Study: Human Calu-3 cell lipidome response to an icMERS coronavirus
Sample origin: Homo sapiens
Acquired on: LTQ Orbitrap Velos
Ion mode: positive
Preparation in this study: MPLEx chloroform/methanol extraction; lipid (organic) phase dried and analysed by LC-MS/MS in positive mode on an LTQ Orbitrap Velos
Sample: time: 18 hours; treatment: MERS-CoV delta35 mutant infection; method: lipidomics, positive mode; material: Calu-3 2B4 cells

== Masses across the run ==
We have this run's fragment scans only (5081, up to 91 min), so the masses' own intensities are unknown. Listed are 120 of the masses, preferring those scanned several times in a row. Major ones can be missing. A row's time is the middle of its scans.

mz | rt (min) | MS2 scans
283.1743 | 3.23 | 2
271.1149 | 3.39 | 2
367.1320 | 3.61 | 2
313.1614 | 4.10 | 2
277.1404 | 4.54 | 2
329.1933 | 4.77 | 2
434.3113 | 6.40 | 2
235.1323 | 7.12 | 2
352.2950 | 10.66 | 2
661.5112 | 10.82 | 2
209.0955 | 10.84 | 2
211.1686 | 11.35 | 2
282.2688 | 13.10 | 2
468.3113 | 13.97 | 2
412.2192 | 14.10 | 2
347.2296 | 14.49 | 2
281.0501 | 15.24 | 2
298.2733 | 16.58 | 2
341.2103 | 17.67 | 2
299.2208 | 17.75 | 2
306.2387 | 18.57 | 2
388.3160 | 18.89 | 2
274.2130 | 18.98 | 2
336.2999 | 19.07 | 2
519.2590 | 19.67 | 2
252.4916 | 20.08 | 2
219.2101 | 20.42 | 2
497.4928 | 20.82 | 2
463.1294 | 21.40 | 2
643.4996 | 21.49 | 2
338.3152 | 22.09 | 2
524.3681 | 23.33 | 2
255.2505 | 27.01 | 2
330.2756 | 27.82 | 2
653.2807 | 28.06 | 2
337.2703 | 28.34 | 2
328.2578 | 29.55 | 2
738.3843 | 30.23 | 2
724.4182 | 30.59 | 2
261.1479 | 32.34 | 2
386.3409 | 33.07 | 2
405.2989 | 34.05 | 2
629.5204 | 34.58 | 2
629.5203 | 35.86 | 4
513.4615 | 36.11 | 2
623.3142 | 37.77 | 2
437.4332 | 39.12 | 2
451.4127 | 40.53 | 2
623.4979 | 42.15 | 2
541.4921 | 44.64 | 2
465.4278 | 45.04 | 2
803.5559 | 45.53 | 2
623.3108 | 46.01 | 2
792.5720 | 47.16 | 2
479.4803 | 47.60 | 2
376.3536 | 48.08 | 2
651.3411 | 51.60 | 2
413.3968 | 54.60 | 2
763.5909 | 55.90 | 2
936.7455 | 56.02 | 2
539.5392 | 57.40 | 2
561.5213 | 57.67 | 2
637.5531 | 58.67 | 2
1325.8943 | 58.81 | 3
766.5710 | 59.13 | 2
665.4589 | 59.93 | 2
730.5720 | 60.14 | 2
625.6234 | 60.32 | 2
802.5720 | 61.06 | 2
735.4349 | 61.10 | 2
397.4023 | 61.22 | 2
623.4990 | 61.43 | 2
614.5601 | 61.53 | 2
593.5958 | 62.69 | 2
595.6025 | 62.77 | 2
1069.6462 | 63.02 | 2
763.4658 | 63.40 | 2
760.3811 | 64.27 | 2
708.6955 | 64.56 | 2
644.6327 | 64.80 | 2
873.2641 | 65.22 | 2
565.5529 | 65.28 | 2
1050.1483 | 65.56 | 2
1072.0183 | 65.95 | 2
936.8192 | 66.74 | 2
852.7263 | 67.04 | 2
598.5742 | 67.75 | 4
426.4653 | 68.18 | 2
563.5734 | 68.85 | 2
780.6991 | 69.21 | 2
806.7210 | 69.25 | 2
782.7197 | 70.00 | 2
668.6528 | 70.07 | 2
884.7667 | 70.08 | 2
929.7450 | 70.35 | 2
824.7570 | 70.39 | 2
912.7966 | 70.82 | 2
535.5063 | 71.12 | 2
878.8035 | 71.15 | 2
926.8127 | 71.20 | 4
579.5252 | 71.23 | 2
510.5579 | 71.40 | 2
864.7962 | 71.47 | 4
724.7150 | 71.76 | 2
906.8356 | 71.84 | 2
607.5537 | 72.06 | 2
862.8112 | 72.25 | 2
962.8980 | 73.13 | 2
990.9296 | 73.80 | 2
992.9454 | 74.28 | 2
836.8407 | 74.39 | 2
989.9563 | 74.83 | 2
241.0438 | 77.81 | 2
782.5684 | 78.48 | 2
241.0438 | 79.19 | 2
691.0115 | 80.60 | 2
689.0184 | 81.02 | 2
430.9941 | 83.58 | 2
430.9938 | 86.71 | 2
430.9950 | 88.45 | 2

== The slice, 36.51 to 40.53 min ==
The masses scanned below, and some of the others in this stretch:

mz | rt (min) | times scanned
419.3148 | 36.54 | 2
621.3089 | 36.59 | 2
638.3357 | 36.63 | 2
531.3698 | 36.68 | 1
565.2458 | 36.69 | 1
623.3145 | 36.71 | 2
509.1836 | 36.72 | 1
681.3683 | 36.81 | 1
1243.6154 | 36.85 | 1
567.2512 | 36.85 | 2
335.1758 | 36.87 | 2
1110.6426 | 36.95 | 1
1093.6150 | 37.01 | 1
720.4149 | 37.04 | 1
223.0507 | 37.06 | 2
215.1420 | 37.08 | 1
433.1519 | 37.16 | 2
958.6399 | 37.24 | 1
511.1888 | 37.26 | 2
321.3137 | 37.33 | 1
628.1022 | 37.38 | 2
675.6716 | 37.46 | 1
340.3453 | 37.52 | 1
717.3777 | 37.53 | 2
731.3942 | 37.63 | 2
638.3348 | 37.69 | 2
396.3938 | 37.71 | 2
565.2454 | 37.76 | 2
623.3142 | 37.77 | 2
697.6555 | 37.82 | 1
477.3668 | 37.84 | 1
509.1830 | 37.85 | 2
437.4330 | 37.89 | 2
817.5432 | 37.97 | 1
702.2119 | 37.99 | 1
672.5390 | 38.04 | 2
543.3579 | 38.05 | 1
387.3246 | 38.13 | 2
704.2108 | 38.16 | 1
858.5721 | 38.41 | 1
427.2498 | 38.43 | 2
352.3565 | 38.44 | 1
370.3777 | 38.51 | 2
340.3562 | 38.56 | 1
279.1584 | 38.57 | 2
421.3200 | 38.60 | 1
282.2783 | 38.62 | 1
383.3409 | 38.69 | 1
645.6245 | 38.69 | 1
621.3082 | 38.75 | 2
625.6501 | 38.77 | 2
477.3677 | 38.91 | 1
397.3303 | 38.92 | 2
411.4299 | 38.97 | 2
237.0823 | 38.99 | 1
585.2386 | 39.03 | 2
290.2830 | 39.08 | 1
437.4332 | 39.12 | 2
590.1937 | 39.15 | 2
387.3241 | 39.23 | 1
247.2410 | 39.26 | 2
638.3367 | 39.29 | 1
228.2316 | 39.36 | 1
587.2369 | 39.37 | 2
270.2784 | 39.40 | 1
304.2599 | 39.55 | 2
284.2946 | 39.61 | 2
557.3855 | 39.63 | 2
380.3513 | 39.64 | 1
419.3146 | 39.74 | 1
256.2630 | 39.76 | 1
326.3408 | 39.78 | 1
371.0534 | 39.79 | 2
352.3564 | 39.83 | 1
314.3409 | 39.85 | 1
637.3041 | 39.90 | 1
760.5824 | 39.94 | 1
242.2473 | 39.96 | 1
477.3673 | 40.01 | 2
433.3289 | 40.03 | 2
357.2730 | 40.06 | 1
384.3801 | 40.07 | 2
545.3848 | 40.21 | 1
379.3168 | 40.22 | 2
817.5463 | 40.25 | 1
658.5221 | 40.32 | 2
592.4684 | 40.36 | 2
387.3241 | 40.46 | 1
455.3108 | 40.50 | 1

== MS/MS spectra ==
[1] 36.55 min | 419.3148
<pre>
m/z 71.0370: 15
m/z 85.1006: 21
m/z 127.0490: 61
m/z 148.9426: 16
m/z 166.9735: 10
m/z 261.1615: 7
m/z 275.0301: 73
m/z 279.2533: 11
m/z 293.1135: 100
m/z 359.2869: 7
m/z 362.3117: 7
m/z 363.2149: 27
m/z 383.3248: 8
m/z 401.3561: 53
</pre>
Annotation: Best ion formula, uncertain: C26H43O4+. A better scan would help confirm this. Some main peaks are unassigned, so the spectrum may be mixed.

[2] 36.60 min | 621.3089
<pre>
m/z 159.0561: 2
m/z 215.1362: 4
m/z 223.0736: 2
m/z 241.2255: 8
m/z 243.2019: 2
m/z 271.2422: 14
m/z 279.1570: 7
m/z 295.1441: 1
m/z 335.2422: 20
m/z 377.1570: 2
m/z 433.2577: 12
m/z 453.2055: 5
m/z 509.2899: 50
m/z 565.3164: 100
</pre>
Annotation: The ion is C33H51O7P2+. A better scan would help confirm this.

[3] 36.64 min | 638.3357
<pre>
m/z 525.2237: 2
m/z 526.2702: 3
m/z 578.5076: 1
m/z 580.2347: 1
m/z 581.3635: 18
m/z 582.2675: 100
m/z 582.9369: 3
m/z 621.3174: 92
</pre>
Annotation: Best ion formula, uncertain: C33H54NO7P2+. Another ion of the same compound would help confirm this.

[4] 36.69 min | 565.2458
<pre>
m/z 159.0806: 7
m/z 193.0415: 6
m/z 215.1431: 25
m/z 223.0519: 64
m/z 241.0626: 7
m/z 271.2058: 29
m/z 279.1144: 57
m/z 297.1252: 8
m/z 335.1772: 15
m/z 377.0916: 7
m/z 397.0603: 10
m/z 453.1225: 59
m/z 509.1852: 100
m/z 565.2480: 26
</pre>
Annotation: Best ion formula, uncertain: C29H43O7P2+.
Assigned peaks: 159.0806 C11H11O+ | 215.1431 C15H19O+ | 223.0519 C11H12O3P+ | 241.0626 C11H14O4P+ | 271.2058 C19H27O+ | 279.1144 C15H20O3P+ | 297.1252 C15H22O4P+ | 335.1772 C19H28O3P+ | 377.0916 C15H23O7P2+ | 397.0603 C17H19O7P2+ | 453.1225 C21H27O7P2+ | 509.1852 C25H35O7P2+ | 565.2480 C29H43O7P2+ (precursor)

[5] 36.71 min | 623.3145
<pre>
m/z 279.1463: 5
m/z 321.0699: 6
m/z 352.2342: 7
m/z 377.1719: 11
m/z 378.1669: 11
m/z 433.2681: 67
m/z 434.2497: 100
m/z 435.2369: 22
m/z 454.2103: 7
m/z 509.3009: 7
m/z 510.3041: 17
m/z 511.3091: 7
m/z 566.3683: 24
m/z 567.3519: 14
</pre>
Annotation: Best ion formula, uncertain: C33H51O7P2+. The selected precursor is its M+2 isotope peak.

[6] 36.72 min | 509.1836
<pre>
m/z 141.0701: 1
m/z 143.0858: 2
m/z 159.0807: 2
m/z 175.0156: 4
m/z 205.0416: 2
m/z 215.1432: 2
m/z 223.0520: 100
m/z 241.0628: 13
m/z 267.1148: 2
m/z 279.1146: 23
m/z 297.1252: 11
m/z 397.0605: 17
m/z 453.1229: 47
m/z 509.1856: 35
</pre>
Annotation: Likely metal adduct ion.

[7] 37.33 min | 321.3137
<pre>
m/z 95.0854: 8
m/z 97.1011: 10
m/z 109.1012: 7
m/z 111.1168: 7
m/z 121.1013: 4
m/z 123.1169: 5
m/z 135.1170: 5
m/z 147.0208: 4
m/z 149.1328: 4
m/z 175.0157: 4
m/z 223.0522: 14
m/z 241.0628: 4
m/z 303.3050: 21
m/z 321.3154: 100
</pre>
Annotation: Ion C22H41O+, likely [M+H-H2O]+ of C22H42O2; structure open.
Assigned peaks: 95.0854 C7H11+ | 97.1011 C7H13+ | 109.1012 C8H13+ | 111.1168 C8H15+ | 121.1013 C9H13+ | 123.1169 C9H15+ | 135.1170 C10H15+ | 149.1328 C11H17+ | 303.3050 C22H39+ | 321.3154 C22H41O+ (precursor)

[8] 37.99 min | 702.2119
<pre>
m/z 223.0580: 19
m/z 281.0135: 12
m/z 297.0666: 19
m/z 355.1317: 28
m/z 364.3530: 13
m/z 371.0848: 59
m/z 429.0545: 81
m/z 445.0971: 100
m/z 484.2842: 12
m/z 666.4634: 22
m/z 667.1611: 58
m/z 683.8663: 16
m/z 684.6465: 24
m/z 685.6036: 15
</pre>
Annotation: Formula C30H34F3N3O13 ([M+H]+), rings plus double bonds: 14. No structure assigned.
Assigned peaks: 223.0580 C9H10F3O3+ | 429.0545 C17H12F3N2O8+

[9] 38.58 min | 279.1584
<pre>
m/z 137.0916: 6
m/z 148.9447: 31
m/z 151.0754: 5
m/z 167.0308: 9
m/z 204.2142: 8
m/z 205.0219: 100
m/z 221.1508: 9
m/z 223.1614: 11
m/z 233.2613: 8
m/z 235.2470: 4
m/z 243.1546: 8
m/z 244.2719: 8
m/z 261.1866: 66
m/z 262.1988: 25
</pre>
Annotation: The ion is C16H23O4+. A better scan would help confirm this. Some main peaks are unassigned, so the spectrum may be mixed.

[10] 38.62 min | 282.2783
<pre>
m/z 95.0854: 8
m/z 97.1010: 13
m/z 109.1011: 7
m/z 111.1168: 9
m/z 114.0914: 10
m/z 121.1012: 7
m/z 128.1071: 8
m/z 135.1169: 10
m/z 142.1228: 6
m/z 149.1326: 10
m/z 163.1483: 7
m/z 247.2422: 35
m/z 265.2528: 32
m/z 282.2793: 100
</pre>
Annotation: Tentatively the lipid FA 18:1 amide (C18H35NO, [M+H]+).
Assigned peaks: 95.0854 C7H11+ | 97.1010 C7H13+ | 109.1011 C8H13+ | 111.1168 C8H15+ | 114.0914 C6H12NO+ | 121.1012 C9H13+ | 128.1071 C7H14NO+ | 135.1169 C10H15+ | 142.1228 C8H16NO+ | 149.1326 C11H17+ | 247.2422 C18H31+ | 265.2528 C18H33O+ | 282.2793 C18H36NO+ (precursor)

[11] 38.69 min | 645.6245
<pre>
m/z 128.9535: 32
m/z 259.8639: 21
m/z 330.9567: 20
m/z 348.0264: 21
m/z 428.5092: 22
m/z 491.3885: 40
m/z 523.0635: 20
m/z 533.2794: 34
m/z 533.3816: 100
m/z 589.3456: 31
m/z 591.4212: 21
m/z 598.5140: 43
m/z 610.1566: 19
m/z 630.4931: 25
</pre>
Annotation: The ion is C40H82N2NaO2+. Another ion of the same compound would help confirm this.

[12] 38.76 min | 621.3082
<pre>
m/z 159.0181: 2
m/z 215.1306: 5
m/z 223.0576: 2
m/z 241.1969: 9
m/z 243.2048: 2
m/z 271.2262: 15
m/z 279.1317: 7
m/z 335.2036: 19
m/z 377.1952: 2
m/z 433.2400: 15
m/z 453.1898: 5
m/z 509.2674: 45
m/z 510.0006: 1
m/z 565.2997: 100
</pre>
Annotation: The ion is C33H51O7P2+. A better scan would help confirm this.

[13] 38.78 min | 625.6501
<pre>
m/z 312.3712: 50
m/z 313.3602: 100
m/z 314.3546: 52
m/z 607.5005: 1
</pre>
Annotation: Best ion formula, uncertain: C40H83N2O2+. The selected precursor is its M+2 isotope peak.

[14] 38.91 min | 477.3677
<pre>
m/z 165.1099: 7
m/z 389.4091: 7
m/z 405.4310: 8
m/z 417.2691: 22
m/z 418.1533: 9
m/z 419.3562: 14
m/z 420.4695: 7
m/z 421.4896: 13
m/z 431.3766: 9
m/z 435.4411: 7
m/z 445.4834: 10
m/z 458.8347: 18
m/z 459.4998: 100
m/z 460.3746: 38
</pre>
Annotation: Best ion formula, uncertain: C28H49N2O4+. A better scan would help confirm this.

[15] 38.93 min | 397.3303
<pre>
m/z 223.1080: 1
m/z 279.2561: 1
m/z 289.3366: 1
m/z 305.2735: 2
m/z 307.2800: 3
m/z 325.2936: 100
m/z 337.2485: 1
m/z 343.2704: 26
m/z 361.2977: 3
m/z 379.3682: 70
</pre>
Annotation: The ion is C24H45O4+. A better scan would help confirm this. Some main peaks are unassigned, so the spectrum may be mixed.

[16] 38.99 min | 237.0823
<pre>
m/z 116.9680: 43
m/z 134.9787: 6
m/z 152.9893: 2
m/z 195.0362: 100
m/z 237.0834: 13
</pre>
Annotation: Likely inorganic or metal-containing ion.

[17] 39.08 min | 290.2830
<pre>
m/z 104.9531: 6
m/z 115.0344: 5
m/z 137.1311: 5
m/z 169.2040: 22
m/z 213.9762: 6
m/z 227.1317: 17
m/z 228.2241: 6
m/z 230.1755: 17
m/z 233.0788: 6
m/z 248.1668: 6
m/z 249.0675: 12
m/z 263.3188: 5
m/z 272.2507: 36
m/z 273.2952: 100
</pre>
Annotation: Best ion formula, uncertain: C20H36N+. Some main peaks are unassigned, so the spectrum may be mixed.

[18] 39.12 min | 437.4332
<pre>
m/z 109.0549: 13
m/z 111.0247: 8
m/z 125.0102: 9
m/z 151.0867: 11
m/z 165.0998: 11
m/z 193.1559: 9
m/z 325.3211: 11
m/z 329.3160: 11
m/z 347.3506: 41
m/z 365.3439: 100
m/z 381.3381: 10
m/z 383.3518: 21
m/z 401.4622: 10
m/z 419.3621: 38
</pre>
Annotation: Best ion formula, uncertain: C29H57O2+. A better scan would help confirm this. Some main peaks are unassigned, so the spectrum may be mixed.

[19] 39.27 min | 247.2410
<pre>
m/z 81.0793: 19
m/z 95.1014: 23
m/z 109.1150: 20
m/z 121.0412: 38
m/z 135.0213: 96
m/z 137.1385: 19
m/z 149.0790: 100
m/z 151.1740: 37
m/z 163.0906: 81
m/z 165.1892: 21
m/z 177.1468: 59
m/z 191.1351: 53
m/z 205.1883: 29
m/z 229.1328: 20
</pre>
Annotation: The ion is C18H31+. A better scan would help confirm this. Some main peaks are unassigned, so the spectrum may be mixed.

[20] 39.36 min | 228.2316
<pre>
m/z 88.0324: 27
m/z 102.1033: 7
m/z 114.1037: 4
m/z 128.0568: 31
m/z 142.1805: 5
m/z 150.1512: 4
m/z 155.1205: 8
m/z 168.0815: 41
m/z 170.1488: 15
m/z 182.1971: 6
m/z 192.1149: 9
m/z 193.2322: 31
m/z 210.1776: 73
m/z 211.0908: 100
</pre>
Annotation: Best ion formula, uncertain: C14H30NO+. A better scan would help confirm this. Some main peaks are unassigned, so the spectrum may be mixed.

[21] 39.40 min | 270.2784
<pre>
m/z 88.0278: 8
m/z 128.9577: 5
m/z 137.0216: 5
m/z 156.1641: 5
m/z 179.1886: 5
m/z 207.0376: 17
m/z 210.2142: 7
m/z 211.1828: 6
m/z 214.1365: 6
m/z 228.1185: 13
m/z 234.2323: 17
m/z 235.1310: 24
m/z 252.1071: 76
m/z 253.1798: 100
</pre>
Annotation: Best ion formula, uncertain: C17H36NO+. A better scan would help confirm this. Some main peaks are unassigned, so the spectrum may be mixed.

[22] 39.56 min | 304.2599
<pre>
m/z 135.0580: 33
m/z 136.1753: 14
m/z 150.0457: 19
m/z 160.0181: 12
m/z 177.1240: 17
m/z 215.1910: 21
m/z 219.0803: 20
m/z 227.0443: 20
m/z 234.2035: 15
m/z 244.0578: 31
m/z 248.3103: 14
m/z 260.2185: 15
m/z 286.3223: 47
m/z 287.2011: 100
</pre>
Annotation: The ion is C18H35NNaO+. Another ion of the same compound would help confirm this. Some main peaks are unassigned, so the spectrum may be mixed.

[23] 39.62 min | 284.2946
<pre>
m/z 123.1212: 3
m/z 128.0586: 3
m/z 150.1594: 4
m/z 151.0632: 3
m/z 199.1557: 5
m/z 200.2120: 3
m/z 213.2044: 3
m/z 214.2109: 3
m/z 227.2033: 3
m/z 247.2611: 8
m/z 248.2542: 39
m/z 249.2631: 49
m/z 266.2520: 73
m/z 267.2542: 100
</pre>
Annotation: Best ion formula, uncertain: C18H38NO+. A better scan would help confirm this. Some main peaks are unassigned, so the spectrum may be mixed.

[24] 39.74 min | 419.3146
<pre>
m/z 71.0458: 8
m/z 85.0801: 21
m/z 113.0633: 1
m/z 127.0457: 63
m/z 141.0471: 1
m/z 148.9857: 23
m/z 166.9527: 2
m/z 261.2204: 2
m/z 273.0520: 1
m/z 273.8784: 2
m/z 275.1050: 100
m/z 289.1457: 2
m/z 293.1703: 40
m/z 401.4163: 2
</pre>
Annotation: Best ion formula, uncertain: C26H43O4+. A better scan would help confirm this. Some main peaks are unassigned, so the spectrum may be mixed.

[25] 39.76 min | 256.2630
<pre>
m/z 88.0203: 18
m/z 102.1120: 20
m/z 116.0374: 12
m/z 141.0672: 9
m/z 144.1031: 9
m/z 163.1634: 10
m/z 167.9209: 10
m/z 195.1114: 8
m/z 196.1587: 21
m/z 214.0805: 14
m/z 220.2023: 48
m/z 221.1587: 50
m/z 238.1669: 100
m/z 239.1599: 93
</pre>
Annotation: Best ion formula, uncertain: C16H34NO+. A better scan would help confirm this. Some main peaks are unassigned, so the spectrum may be mixed.

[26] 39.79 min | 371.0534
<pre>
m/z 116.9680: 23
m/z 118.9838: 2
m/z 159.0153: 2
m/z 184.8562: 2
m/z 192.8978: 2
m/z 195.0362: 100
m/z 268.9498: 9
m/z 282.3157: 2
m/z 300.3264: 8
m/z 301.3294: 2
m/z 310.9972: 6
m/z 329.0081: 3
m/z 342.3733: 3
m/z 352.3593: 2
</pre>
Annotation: Likely metal adduct ion.

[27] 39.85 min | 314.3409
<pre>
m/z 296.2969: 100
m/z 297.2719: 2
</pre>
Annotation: Best ion formula, uncertain: C20H44NO+. A better scan would help confirm this. Some main peaks are unassigned, so the spectrum may be mixed.

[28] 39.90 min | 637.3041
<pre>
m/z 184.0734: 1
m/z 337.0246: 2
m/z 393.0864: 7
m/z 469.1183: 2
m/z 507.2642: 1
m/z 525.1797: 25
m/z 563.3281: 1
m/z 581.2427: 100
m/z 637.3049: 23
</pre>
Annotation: Ion C29H49O15+; neutral C29H48O15, RDBE 6; structure open.
Assigned peaks: 393.0864 C11H21O15+ | 525.1797 C21H33O15+ | 581.2427 C25H41O15+ | 637.3049 C29H49O15+ (precursor)

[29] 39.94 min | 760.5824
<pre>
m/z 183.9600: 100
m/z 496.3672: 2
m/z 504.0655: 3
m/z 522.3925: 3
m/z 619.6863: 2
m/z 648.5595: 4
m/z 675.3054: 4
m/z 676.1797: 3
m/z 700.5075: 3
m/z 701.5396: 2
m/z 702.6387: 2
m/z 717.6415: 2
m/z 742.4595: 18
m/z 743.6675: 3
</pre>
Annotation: The ion is C42H83NO8P+. A better scan would help confirm this. Some main peaks are unassigned, so the spectrum may be mixed.

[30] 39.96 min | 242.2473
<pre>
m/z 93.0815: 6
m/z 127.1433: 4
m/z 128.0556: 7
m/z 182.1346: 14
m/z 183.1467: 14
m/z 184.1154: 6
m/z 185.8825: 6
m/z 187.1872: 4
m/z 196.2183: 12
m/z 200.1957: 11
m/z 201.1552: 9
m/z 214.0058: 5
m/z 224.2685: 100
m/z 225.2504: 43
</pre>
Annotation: Best ion formula, uncertain: C15H32NO+. A better scan would help confirm this. Some main peaks are unassigned, so the spectrum may be mixed.

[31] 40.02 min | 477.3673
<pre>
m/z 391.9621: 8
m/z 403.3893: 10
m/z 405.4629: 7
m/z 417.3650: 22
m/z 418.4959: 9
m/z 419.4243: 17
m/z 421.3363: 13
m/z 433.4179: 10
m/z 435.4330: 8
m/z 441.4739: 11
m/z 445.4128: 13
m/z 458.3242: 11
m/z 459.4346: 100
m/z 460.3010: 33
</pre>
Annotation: Best ion formula, uncertain: C28H49N2O4+. A better scan would help confirm this.

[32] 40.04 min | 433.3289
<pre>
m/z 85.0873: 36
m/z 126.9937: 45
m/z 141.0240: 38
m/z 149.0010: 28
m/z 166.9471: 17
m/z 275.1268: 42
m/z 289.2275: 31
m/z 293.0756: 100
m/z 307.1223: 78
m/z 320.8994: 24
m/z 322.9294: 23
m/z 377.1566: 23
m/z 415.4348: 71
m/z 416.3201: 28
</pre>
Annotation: Best ion formula, uncertain: C27H45O4+. A better scan would help confirm this. Some main peaks are unassigned, so the spectrum may be mixed.

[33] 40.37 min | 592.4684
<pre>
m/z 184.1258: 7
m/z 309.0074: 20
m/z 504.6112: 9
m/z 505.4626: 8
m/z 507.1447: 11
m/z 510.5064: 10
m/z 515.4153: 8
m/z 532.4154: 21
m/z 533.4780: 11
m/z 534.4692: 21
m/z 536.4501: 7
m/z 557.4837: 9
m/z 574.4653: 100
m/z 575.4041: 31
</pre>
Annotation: The ion is C32H67NO6P+. A better scan would help confirm this.

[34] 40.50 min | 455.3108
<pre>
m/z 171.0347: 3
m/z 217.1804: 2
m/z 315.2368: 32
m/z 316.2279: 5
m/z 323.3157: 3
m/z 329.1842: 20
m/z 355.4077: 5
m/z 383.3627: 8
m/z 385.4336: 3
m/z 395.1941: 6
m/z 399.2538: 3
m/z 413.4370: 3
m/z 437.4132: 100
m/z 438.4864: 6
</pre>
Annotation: Best ion formula, uncertain: C27H44NaO4+. A better scan would help confirm this.

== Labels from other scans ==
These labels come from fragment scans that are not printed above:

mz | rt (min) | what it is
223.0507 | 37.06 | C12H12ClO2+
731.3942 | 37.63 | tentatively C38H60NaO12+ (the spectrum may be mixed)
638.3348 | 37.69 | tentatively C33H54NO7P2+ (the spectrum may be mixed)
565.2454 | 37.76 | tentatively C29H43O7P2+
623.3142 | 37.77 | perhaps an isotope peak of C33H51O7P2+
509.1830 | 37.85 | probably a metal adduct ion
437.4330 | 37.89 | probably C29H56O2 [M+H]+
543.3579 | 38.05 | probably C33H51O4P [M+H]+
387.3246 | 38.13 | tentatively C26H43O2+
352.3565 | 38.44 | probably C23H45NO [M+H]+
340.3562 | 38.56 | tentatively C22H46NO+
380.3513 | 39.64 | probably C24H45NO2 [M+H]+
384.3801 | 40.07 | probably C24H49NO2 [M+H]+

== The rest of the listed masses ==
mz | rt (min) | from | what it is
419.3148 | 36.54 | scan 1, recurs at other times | tentatively C26H43O4+ (the spectrum may be mixed) (perhaps background, or a peak's tail)
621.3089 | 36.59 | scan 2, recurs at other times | probably C33H51O7P2+ (perhaps background, or a peak's tail)
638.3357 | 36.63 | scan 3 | tentatively C33H54NO7P2+
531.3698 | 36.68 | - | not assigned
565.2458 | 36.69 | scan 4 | tentatively C29H43O7P2+
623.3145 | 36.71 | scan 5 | perhaps an isotope peak of C33H51O7P2+
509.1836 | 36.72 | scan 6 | probably a metal adduct ion
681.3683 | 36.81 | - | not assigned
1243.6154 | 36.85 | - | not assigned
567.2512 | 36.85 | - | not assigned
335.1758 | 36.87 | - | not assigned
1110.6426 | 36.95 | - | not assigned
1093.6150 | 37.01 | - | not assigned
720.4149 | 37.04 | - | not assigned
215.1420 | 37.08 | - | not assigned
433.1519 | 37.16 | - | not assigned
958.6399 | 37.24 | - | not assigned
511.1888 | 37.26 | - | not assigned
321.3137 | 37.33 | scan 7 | probably C22H42O2 [M+H-H2O]+
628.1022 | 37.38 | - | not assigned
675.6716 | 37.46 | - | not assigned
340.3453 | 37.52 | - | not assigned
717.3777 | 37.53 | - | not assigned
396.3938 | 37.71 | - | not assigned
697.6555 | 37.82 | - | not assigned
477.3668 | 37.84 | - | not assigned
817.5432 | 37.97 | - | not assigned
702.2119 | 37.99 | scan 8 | probably C30H34F3N3O13 [M+H]+
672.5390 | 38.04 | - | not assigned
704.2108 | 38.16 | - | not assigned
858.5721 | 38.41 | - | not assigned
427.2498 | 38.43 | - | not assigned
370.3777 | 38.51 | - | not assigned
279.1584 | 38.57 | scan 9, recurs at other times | probably C16H23O4+ (the spectrum may be mixed) (perhaps background, or a peak's tail)
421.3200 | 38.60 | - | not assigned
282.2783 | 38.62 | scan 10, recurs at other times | tentatively FA 18:1 amide, C18H35NO [M+H]+, usually a lab contaminant (perhaps background, or a peak's tail)
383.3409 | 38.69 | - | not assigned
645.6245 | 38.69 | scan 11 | probably C40H82N2NaO2+
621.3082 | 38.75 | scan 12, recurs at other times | probably C33H51O7P2+ (perhaps background, or a peak's tail)
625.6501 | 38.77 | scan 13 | perhaps an isotope peak of C40H83N2O2+
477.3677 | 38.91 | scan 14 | tentatively C28H49N2O4+
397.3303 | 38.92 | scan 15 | probably C24H45O4+ (the spectrum may be mixed)
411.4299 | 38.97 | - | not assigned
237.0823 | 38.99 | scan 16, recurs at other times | probably an inorganic or metal-containing ion (perhaps background, or a peak's tail)
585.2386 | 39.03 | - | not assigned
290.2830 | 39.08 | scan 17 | tentatively C20H36N+ (the spectrum may be mixed)
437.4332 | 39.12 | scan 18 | tentatively C29H57O2+ (the spectrum may be mixed)
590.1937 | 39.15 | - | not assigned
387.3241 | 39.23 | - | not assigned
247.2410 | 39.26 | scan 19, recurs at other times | probably C18H31+ (the spectrum may be mixed) (perhaps background, or a peak's tail)
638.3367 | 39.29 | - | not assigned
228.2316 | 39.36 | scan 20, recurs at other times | tentatively C14H30NO+ (the spectrum may be mixed) (perhaps background, or a peak's tail)
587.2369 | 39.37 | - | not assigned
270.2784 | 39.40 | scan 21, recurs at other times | tentatively C17H36NO+ (the spectrum may be mixed) (perhaps background, or a peak's tail)
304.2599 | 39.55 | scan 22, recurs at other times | probably C18H35NNaO+ (the spectrum may be mixed) (perhaps background, or a peak's tail)
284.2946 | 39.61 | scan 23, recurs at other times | tentatively C18H38NO+ (the spectrum may be mixed) (perhaps background, or a peak's tail)
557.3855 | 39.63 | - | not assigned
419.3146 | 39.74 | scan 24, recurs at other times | tentatively C26H43O4+ (the spectrum may be mixed) (perhaps background, or a peak's tail)
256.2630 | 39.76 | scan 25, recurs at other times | tentatively C16H34NO+ (the spectrum may be mixed) (perhaps background, or a peak's tail)
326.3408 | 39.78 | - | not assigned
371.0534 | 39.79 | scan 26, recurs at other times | probably a metal adduct ion (perhaps background, or a peak's tail)
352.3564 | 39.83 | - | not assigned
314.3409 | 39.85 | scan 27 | tentatively C20H44NO+ (the spectrum may be mixed)
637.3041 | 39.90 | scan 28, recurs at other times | C29H49O15+ (perhaps background, or a peak's tail)
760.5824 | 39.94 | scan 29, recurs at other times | probably C42H83NO8P+ (the spectrum may be mixed) (perhaps background, or a peak's tail)
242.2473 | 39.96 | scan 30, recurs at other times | tentatively C15H32NO+ (the spectrum may be mixed) (perhaps background, or a peak's tail)
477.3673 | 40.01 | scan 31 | tentatively C28H49N2O4+
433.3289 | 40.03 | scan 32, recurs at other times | tentatively C27H45O4+ (the spectrum may be mixed) (perhaps background, or a peak's tail)
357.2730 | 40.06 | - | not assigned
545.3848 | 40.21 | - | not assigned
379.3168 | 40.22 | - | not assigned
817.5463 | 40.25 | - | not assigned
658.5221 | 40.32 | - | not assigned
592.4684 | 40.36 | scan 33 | probably C32H67NO6P+
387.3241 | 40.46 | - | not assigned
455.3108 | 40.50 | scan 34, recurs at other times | tentatively C27H44NaO4+ (perhaps background, or a peak's tail)